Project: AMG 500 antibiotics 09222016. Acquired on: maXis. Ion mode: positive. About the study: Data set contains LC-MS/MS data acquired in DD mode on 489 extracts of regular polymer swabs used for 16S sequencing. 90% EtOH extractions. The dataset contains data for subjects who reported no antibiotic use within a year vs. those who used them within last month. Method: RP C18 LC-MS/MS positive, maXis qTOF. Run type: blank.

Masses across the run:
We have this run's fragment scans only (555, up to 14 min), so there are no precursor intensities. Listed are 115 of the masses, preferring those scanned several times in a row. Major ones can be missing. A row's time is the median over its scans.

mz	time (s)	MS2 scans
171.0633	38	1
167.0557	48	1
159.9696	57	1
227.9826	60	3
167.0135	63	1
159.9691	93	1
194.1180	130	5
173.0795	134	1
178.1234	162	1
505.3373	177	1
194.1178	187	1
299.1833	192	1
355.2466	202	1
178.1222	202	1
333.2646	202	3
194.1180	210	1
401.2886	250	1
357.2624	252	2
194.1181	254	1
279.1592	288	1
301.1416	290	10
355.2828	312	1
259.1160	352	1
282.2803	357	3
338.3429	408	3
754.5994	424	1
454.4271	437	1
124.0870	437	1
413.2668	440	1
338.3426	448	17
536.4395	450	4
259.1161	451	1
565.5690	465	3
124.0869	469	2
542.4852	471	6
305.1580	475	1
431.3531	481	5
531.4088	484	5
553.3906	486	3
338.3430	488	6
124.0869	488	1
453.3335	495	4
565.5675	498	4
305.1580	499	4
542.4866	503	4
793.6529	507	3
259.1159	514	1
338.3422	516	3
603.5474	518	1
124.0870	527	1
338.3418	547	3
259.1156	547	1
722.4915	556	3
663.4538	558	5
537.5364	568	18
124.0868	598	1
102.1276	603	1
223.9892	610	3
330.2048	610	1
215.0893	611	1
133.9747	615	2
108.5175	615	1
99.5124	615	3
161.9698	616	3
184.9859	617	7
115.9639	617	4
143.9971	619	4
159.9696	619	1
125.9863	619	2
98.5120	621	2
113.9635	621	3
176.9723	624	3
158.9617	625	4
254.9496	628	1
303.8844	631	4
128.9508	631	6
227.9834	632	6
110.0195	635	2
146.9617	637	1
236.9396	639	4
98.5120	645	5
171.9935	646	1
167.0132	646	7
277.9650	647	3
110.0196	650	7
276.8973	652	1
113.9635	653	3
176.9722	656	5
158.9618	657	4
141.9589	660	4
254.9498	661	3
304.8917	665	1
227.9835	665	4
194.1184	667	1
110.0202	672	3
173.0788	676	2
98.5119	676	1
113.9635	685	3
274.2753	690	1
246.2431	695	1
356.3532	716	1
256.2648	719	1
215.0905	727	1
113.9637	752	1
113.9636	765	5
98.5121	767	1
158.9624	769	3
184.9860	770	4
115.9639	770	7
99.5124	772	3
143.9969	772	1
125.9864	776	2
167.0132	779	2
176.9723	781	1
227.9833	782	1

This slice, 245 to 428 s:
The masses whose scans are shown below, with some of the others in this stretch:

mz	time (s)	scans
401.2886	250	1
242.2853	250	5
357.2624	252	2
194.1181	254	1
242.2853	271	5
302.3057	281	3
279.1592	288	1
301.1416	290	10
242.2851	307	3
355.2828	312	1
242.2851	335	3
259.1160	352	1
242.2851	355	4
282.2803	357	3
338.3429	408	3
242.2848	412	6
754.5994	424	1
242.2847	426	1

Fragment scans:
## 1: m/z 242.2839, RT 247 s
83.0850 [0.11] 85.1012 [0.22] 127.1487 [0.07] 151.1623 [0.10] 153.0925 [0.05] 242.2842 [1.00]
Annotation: The ion is C16H36N+. Class: Organonitrogen compounds.
Annotated peaks:
  242.2842: C16H36N+ (precursor)
  127.1487: C9H19+ (C7H17N lost)
  85.1012: C6H13+ (C10H23N lost)
  83.0850: C6H11+

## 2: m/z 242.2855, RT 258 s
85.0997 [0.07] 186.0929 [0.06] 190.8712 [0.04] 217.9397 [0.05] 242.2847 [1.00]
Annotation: Best ion formula, uncertain: C16H36N+. This scan alone may not settle the call.

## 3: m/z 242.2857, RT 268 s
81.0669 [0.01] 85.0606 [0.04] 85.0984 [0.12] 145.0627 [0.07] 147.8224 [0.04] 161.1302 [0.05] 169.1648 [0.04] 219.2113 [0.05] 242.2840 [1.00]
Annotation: The ion is C16H36N+. This scan alone may not settle the call.

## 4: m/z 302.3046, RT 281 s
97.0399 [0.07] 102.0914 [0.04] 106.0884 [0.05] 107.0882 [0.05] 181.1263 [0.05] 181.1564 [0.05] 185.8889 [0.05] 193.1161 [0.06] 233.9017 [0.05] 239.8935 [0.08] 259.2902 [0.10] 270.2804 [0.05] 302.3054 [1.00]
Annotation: Best ion formula, uncertain: C18H40NO2+.

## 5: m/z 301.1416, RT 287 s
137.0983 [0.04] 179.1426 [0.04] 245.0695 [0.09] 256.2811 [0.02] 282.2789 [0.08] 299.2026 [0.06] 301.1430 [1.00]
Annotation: Best ion formula, uncertain: C16H22NaO4+. This scan alone may not settle the call.

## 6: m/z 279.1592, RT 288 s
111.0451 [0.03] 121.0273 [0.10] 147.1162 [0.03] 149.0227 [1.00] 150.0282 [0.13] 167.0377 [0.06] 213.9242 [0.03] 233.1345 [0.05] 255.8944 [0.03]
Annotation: Tentatively Dibutyl phthalate, CCCCOC(=O)c1ccccc1C(=O)OCCCC or a related isomer (C16H22O4, [M+H]+).
Annotated peaks:
  149.0227: C8H5O3+ (C8H18O lost)
  121.0273: C7H5O2+ (C9H18O2 lost)

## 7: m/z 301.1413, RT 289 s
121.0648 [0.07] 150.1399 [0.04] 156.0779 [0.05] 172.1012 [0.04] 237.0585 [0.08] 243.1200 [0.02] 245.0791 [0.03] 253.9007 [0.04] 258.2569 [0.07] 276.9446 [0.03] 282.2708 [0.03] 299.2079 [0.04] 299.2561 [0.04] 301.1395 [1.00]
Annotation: Elutes with scan 6, and together they fit one molecule, C16H22O4, as [M+H]+ there and [M+Na]+ here. So this ion is probably C16H22NaO4+.

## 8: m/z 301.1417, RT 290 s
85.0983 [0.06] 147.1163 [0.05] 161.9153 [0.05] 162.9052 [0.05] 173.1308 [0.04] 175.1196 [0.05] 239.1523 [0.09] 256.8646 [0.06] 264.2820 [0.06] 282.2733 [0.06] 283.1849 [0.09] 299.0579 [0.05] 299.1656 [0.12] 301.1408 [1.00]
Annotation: Comes out with scan 6, and together they fit one molecule, C16H22O4, as [M+H]+ there and [M+Na]+ here. So this ion is probably C16H22NaO4+.

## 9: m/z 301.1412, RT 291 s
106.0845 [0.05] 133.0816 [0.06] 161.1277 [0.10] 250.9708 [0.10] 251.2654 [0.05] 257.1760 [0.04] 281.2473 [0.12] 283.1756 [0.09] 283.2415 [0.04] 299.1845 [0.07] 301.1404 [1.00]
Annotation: Comes out with scan 6, and the two masses fit one molecule, C16H22O4, as [M+H]+ there and [M+Na]+ here. The ion is then C16H22NaO4+.

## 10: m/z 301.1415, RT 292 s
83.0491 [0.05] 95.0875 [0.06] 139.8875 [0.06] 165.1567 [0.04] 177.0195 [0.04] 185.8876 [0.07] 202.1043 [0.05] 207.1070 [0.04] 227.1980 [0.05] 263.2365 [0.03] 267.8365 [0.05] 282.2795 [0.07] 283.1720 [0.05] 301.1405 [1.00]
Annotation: Comes out with scan 6, and the two masses fit one molecule, C16H22O4, as [M+H]+ there and [M+Na]+ here. The ion is then C16H22NaO4+.

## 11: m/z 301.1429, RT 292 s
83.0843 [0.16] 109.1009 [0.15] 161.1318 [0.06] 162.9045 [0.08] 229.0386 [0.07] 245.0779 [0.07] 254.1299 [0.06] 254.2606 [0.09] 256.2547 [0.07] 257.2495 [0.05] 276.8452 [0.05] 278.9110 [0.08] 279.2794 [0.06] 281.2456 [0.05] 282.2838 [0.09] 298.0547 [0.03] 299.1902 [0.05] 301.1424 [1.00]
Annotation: Elutes with scan 6, and the two masses fit one molecule, C16H22O4, as [M+H]+ there and [M+Na]+ here. The ion is then C16H22NaO4+.

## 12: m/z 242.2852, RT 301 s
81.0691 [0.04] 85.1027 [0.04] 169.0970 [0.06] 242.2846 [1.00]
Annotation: Best ion formula, uncertain: C16H36N+. This scan alone may not settle the call.

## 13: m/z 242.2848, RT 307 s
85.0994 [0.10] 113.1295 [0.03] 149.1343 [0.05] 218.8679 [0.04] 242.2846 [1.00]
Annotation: Best ion formula, uncertain: C16H36N+. This scan alone may not settle the call.

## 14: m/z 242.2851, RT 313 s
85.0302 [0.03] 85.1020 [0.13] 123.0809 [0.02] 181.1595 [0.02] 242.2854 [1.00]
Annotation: The ion is C16H36N+. Class: Organonitrogen compounds.
Annotated peaks:
  242.2854: C16H36N+ (precursor)
  85.1020: C6H13+ (C10H23N lost)

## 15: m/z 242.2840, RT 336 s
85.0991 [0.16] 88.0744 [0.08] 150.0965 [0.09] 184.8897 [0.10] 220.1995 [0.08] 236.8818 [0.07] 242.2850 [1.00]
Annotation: Best ion formula, uncertain: C16H36N+.

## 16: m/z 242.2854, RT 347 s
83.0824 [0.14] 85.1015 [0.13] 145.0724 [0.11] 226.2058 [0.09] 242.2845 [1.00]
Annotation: Best ion formula, uncertain: C16H36N+.

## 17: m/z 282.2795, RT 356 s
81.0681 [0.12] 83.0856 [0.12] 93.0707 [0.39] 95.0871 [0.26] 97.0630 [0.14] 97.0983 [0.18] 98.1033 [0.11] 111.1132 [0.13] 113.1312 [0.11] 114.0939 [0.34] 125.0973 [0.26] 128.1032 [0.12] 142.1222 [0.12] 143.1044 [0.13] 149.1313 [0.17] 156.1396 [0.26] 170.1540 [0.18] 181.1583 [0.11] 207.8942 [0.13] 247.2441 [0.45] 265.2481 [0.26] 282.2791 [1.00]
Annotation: The ion is C18H36NO+. This scan alone may not settle the call.

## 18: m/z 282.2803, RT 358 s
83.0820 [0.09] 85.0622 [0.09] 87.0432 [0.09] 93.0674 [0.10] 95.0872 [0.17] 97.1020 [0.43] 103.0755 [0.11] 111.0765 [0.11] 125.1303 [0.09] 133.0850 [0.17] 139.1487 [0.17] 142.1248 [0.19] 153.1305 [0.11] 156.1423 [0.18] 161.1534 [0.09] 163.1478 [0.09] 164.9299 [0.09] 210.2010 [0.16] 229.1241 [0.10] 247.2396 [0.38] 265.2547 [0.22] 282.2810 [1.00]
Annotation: The ion is C18H36NO+.

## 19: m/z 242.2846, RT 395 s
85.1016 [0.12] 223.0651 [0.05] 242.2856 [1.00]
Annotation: The ion is C16H36N+. Class: Organonitrogen compounds. This scan alone may not settle the call.
Annotated peaks:
  242.2856: C16H36N+ (precursor)
  85.1016: C6H13+ (C10H23N lost)

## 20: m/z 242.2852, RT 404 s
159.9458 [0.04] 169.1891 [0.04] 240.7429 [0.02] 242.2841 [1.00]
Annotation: Best ion formula, uncertain: C16H36N+.

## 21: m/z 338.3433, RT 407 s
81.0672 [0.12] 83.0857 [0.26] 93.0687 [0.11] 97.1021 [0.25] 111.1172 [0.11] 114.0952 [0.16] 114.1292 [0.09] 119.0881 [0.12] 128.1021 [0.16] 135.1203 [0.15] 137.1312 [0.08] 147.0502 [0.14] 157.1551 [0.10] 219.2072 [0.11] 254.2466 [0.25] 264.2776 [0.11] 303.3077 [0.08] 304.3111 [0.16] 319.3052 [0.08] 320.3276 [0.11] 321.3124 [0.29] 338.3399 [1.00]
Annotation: The ion is C22H44NO+. This scan alone may not settle the call.

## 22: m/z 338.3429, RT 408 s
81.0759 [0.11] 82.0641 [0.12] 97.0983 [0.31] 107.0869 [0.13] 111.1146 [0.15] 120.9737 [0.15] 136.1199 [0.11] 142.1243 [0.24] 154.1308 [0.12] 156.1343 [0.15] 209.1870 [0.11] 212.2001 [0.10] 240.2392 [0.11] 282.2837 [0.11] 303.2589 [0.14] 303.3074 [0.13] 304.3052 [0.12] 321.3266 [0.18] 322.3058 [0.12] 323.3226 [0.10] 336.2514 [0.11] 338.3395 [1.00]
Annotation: The ion is C22H44NO+. This scan alone may not settle the call. Some main peaks are unassigned, so the spectrum may be mixed.

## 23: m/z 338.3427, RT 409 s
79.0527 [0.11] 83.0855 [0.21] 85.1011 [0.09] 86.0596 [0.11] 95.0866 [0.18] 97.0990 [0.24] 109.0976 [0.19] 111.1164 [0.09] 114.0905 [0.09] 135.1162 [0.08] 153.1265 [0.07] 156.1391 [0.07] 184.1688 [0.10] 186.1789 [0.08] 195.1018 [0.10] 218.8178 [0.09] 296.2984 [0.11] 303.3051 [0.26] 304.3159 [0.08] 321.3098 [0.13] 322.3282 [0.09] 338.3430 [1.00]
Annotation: Ion C22H44NO+, likely [M+H]+ of C22H43NO; structure open.

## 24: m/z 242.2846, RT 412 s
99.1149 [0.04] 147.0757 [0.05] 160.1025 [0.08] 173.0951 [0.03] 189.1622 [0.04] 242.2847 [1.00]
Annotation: The ion is C16H36N+.

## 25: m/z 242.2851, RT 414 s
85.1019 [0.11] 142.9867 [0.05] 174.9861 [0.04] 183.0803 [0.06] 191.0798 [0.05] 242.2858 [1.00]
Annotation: The ion is C16H36N+.

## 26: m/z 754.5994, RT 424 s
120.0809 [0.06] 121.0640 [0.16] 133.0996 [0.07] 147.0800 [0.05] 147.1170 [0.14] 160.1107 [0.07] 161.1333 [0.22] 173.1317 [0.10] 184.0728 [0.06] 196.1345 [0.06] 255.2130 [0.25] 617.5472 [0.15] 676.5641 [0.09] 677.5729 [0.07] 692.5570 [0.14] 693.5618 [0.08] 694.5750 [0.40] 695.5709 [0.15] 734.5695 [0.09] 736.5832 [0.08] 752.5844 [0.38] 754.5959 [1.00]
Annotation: Best ion formula, uncertain: C47H80NO6+.
Annotated peaks:
  754.5959: C47H80NO6+ (precursor)
  736.5832: C47H78NO5+ (H2O lost)
  694.5750: C45H76NO4+ (C2H4O2 lost)
  692.5570: C45H74NO4+ (C2H6O2 lost)
  677.5729: C42H77O6+ (C5H3N lost)
  676.5641: C45H74NO3+ (C2H6O3 lost)
  617.5472: C40H73O4+ (C7H7NO2 lost)
  173.1317: C13H17+
  161.1333: C12H17+
  147.1170: C11H15+
  147.0800: C10H11O+
  121.0640: C8H9O+
  120.0809: C8H10N+

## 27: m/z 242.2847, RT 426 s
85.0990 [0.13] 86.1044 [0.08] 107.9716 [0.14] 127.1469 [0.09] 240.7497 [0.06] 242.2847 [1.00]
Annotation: The ion is C16H36N+.

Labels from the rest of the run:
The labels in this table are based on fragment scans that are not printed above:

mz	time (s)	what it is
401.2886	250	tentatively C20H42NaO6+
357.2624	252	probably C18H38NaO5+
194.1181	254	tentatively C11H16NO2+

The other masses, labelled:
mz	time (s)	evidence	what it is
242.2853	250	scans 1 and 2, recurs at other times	C16H36N+ (perhaps background, or a peak's tail)
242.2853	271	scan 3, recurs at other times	probably C16H36N+ (perhaps background, or a peak's tail)
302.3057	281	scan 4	tentatively C18H40NO2+
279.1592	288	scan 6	tentatively Dibutyl phthalate or an isomer, C16H22O4 [M+H]+, usually a lab contaminant
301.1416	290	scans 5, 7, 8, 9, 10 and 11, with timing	probably [M+Na]+ of the molecule that gives 279.1592 (tentatively Dibutyl phthalate or an isomer), usually a lab contaminant
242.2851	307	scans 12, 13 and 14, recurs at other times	tentatively C16H36N+ (perhaps background, or a peak's tail)
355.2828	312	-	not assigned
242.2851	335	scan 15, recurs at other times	tentatively C16H36N+ (perhaps background, or a peak's tail)
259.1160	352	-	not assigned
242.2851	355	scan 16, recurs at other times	tentatively C16H36N+ (perhaps background, or a peak's tail)
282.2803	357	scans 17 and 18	probably C18H36NO+
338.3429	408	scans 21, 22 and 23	probably C22H43NO [M+H]+
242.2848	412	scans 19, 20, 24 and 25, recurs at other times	probably C16H36N+ (perhaps background, or a peak's tail)
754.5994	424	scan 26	tentatively C47H80NO6+
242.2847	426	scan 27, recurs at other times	probably C16H36N+ (perhaps background, or a peak's tail)

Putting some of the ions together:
- At 288 s, 2 masses probably come from one molecule, tentatively Dibutyl phthalate or an isomer (C16H22O4), usually a lab contaminant: 279.1592 [M+H]+ and 301.1416 [M+Na]+.